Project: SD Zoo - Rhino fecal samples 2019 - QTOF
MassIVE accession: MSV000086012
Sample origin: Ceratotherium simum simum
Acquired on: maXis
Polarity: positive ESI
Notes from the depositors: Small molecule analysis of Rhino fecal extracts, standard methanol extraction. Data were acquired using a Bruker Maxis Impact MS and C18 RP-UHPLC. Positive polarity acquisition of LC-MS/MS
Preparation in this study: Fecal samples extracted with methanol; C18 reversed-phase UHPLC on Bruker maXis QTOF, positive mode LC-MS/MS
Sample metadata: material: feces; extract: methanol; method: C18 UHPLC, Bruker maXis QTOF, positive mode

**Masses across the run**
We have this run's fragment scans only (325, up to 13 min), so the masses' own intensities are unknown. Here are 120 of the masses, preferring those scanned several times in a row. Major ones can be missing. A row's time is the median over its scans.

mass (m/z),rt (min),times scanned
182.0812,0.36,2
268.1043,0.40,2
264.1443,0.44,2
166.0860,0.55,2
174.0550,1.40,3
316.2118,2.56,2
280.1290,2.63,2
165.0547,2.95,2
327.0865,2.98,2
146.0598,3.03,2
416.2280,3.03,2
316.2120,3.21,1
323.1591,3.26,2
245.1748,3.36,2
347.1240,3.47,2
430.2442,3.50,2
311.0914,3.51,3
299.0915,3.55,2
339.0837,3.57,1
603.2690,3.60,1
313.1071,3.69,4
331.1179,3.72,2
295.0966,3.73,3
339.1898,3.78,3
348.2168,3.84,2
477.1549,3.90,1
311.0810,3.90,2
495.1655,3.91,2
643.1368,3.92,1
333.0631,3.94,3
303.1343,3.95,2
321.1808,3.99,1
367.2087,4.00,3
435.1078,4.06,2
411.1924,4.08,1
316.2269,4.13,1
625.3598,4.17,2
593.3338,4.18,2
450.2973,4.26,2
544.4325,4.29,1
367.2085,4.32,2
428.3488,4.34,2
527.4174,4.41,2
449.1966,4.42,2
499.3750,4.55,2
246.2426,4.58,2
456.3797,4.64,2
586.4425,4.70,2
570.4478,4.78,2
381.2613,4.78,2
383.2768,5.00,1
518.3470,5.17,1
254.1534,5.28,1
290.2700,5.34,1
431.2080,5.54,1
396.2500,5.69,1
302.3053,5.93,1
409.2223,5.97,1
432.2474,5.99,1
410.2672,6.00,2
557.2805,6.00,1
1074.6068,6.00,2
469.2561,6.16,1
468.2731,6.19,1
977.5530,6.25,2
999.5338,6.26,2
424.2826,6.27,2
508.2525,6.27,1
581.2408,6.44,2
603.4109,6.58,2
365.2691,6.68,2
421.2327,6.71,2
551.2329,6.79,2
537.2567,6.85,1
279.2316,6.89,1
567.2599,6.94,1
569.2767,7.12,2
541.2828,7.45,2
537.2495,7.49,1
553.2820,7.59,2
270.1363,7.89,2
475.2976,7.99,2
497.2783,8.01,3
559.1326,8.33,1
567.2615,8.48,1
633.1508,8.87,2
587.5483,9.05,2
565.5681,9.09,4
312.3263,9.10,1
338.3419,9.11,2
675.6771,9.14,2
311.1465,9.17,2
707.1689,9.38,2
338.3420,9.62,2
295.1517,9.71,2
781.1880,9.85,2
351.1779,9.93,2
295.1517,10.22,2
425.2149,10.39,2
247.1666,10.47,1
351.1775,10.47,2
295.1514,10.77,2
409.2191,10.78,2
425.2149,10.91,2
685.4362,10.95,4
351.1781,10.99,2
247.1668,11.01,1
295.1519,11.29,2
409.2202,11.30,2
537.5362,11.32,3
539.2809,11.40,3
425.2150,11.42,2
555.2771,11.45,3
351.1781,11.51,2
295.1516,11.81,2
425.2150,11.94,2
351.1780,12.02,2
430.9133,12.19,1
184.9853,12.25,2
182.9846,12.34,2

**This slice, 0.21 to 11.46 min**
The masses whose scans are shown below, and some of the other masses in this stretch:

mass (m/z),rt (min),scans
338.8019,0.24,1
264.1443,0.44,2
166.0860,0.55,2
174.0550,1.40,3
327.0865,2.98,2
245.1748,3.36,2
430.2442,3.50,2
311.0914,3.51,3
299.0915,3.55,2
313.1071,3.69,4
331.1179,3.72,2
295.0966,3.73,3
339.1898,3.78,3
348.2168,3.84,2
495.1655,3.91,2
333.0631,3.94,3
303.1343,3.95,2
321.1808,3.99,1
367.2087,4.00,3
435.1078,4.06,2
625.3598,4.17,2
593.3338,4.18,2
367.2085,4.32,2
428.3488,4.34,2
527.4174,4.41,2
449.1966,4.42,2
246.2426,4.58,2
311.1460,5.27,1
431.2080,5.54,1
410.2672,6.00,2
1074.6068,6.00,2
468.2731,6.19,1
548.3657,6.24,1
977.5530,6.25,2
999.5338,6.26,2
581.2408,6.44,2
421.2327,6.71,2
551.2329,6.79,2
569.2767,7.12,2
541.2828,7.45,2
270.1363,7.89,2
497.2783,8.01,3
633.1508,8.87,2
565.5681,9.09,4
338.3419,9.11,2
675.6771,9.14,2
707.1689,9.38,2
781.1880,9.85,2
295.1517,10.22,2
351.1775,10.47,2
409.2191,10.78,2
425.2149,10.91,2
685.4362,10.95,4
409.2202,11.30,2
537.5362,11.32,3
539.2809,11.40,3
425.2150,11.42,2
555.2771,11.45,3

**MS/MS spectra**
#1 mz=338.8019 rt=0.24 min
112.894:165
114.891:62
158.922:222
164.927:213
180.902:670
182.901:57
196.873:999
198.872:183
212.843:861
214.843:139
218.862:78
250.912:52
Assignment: Reads as inorganic or metal-containing ion. Confidence 0.65.

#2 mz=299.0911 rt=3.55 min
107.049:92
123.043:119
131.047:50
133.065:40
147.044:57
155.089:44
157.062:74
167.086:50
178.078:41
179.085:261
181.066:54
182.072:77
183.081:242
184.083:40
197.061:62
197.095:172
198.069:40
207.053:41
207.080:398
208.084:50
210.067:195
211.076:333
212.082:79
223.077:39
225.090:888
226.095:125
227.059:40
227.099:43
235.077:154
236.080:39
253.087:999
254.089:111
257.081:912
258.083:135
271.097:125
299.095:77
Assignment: The ion is C17H15O5+. Confidence 1.00.

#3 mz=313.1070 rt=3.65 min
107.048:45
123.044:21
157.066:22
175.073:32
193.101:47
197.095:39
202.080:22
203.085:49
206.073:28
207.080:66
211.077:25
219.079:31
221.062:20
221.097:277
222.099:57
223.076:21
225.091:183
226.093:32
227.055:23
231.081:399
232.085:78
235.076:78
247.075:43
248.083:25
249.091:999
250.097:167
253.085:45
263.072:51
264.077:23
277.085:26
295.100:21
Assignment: The ion is C18H17O5+. Confidence 1.00.

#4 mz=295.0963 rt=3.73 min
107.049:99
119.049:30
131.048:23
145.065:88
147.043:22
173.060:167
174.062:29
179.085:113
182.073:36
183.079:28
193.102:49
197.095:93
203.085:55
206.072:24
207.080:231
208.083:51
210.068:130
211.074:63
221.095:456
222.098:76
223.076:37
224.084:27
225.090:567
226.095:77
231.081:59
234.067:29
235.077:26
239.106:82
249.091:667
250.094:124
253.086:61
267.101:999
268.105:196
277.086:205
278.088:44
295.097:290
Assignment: The ion is C18H15O4+. Confidence 1.00.

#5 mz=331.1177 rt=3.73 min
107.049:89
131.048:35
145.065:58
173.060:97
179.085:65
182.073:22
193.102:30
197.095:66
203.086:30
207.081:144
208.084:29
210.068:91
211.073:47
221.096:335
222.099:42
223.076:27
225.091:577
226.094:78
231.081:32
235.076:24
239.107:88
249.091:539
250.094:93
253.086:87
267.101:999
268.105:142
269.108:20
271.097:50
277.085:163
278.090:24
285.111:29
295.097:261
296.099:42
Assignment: Ion C18H19O6+, likely [M+H]+ of C18H18O6; structure open. Confidence 1.00.

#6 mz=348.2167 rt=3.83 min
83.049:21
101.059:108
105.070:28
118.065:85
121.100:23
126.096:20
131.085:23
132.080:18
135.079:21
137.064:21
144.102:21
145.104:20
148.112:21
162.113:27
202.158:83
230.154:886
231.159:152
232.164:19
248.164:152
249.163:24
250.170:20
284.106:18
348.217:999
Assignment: The ion is C20H30NO4+. Confidence 0.99.

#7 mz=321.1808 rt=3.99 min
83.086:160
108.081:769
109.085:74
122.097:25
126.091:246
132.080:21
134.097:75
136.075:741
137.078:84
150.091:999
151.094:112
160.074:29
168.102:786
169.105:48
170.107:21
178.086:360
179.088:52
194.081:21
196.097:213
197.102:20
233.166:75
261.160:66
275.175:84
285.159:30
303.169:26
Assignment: Ion C17H25N2O4+, likely [M+H]+ of C17H24N2O4; structure open. Confidence 0.90.

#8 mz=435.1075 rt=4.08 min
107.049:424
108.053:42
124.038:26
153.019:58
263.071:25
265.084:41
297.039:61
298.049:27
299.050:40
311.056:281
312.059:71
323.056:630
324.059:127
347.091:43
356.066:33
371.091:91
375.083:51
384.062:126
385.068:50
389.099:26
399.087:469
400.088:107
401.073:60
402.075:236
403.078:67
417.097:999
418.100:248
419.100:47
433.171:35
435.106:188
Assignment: The ion is C24H19O8+. Confidence 0.99.

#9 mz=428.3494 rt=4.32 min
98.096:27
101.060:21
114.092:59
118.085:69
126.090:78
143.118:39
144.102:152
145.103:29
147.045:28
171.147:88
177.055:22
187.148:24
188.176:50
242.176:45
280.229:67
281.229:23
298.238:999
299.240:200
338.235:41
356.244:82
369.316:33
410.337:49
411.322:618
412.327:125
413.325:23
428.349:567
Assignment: Tentative composition C23H46N3O4+. Confidence 0.82.
Structure candidates for C23H45N3O4 [M+H]+, most likely first: CC(=O)NCCCCNCCCNC(=O)CCCCCCCCCCCCC(=O)O (in silico), p=0.18; something else, p=0.82

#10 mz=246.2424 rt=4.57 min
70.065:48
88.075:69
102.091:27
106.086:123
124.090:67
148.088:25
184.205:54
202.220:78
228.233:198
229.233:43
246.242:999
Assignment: The ion is C14H32NO2+. Confidence 1.00.

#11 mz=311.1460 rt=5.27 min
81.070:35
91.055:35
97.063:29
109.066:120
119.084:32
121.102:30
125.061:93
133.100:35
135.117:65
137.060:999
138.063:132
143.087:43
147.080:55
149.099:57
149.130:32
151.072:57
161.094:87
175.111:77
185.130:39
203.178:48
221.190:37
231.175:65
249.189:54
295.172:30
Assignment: Tentative composition C14H24NaO6+. Confidence 0.79.

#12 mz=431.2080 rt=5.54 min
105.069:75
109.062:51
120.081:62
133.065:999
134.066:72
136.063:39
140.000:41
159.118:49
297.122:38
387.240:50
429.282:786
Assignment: Tentative composition C24H31O7+. A better scan would help confirm this. Confidence 0.81.

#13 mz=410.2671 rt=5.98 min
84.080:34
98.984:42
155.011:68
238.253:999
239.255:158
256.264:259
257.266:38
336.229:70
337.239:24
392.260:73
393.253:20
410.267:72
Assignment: Lipid LPE O-14:1 (C19H40NO6P, [M+H]+); chains and positions are not fixed. Confidence 0.93.

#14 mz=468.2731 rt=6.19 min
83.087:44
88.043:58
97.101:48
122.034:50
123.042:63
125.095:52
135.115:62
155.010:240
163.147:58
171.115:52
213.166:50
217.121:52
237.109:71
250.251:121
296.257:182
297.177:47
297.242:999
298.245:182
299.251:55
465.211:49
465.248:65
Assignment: A weak lead: LPS O-15:1, C21H42NO8P, [M+H]+. A better scan would help confirm this. Confidence 0.70.

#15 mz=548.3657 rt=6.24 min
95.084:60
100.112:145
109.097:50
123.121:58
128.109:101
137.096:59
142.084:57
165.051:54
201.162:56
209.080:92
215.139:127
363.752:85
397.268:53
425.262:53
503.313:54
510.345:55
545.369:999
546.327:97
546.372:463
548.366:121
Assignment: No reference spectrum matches. Formula: undetermined. Small ions: 137.096 C9H13O+, 100.112 C6H14N+.

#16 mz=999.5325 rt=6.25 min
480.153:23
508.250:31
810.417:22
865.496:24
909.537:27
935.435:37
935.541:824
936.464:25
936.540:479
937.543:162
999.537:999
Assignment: Ion C51H76N8NaO9S+, likely [M+Na]+ of C51H76N8O9S; structure open. Confidence 0.85.
Structure candidates for C51H76N8O9S [M+Na]+, most likely first: CCC(C)C1N=C(O)C(Cc2ccccc2)N=C(O)C(CC(C)C)N=C(O)C2CCCN2C(=O)C(Cc2ccccc2)N=C(O)C(C(C)C)N=C(O)C(CC(C)C)N=C(O)C(CC[S+](C)[O-])N=C1O, p=0.43; Cyclolinopeptide E, CCC(C)C1NC(=O)C(Cc2ccccc2)NC(=O)C(C(C)CC)NC(=O)C2CCCN2C(=O)C(Cc2ccccc2)NC(=O)C(C(C)C)NC(=O)C(C(C)CC)NC(=O)C(CC[S+](C)[O-])NC1=O, p=0.10; something else, p=0.47

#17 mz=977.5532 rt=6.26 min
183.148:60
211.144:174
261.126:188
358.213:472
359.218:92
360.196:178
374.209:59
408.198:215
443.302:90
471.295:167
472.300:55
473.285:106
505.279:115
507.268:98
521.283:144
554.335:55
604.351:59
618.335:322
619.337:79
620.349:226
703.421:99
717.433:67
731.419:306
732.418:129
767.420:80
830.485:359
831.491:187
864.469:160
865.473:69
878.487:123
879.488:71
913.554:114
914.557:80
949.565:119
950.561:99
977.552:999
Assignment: Appears at about the same time as scan 16, and together they fit one molecule, C51H76N8O9S, as [M+Na]+ there and [M+H]+ here. [M+H]+ of C51H76N8O9S; a weak lead is Cyclolinopeptide E, CCC(C)C1NC(=O)C(Cc2ccccc2)NC(=O)C(C(C)CC)NC(=O)C2CCCN2C(=O)C(Cc2ccccc2)NC(=O)C(C(C)C)NC(=O)C(C(C)CC)NC(=O)C(CC[S+](C)[O-])NC1=O or something close to it. Confidence 0.52. Class: Carboxylic acids and derivatives.

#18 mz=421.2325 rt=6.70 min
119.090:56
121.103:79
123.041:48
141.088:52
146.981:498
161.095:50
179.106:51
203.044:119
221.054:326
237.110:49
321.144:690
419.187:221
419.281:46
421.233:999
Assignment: Ion C18H39NaO7P+, likely [M+Na]+ of C18H39O7P; structure open. Confidence 0.97.
Structure candidates for C18H39O7P [M+Na]+, most likely first: Tri(butoxyethyl)phosphate, CCCCOCCOP(=O)(OCCOCCCC)OCCOCCCC, p=0.17; something else, p=0.83

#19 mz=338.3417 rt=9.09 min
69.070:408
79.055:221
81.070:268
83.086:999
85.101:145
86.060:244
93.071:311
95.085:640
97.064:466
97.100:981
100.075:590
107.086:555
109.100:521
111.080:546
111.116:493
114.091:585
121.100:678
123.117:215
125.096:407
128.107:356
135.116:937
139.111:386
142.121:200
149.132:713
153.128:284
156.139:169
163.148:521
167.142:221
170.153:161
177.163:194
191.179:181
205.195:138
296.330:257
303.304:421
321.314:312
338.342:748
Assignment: The ion is C22H44NO+. Confidence 1.00.

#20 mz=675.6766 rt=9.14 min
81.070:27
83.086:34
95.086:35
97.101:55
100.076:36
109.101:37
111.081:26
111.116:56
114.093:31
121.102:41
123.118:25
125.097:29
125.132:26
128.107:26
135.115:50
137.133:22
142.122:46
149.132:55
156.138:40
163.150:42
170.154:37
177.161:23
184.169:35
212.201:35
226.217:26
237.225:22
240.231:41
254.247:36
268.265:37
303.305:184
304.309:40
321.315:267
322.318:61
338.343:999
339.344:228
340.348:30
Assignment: The ion is C44H87N2O2+. Confidence 0.99. Class: Fatty Acyls.

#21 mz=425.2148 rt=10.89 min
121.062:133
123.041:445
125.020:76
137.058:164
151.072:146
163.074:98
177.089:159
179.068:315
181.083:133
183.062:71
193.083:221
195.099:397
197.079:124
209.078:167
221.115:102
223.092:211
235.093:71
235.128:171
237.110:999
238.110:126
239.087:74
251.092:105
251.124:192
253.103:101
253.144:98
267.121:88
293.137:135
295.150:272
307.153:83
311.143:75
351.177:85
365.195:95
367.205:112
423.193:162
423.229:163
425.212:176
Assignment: Ion C20H34NaO8+, likely [M+Na]+ of C20H34O8; structure open. Confidence 0.91.

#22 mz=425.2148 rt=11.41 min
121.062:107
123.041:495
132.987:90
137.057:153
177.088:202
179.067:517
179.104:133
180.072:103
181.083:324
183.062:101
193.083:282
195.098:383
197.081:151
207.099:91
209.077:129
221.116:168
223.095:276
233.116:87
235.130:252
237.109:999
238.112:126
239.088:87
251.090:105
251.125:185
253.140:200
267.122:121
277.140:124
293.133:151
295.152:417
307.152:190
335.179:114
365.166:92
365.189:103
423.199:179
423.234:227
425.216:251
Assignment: Ion C20H34NaO8+, likely [M+Na]+ of C20H34O8; structure open. Confidence 0.90.

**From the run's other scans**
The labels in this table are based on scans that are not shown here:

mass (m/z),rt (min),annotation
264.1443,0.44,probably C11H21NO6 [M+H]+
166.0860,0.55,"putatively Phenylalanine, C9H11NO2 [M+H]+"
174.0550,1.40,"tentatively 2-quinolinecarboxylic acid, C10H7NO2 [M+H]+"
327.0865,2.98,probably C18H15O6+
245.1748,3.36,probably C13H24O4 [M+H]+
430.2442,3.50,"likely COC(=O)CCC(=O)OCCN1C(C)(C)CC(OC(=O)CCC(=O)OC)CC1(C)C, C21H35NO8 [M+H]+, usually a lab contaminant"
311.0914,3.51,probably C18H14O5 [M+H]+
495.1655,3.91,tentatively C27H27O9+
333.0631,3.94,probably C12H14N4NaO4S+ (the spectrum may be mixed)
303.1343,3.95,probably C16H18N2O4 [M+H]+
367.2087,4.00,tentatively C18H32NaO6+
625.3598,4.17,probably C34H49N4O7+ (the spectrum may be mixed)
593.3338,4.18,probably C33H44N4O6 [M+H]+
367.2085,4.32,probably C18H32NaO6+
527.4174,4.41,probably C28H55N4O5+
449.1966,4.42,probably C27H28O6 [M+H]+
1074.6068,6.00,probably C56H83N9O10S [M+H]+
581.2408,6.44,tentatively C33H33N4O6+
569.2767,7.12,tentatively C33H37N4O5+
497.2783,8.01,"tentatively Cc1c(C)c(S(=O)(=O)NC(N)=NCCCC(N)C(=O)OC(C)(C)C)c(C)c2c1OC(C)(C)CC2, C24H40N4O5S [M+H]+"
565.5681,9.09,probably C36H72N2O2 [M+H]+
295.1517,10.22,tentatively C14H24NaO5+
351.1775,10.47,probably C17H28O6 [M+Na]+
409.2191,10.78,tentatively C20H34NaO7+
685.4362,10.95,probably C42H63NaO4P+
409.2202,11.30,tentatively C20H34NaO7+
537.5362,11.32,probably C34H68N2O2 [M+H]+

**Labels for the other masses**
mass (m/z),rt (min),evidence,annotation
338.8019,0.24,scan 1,probably an inorganic or metal-containing ion
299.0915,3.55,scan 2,C17H15O5+
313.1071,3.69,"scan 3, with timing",probably [M+H-H2O]+ of the molecule that gives 331.1179 (C18H18O6)
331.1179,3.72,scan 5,probably C18H18O6 [M+H]+
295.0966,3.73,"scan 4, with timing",probably [M+H-2H2O]+ of the molecule that gives 331.1179 (C18H18O6)
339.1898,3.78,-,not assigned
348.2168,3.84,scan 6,C20H30NO4+
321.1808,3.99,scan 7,probably C17H24N2O4 [M+H]+
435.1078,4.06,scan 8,C24H19O8+
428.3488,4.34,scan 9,tentatively C23H46N3O4+
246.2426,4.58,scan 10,C14H32NO2+
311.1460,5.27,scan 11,tentatively C14H24NaO6+
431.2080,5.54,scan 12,tentatively C24H31O7+
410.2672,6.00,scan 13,"LPE O-14:1, C19H40NO6P [M+H]+"
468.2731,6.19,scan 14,"tentatively LPS O-15:1, C21H42NO8P [M+H]+"
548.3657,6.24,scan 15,not assigned
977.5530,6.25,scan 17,"tentatively Cyclolinopeptide E or an isomer, C51H76N8O9S [M+H]+"
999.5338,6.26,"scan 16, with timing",probably [M+Na]+ of the molecule that gives 977.5530 (tentatively Cyclolinopeptide E or an isomer)
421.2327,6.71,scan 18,probably C18H39O7P [M+Na]+
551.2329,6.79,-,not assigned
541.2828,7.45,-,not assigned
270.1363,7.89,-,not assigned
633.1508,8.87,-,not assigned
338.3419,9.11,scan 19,C22H44NO+
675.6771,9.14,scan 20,C44H87N2O2+
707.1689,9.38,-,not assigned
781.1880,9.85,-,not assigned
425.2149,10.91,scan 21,probably C20H34O8 [M+Na]+
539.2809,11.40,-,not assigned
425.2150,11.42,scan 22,probably C20H34O8 [M+Na]+
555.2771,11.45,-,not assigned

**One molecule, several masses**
- At 3.72 min, 3 masses probably come from one molecule, C18H18O6: 331.1179 [M+H]+, 313.1071 [M+H-H2O]+ and 295.0966 [M+H-2H2O]+.
- At 6.25 min, 2 masses probably come from one molecule, tentatively Cyclolinopeptide E or an isomer (C51H76N8O9S): 977.5530 [M+H]+ and 999.5338 [M+Na]+.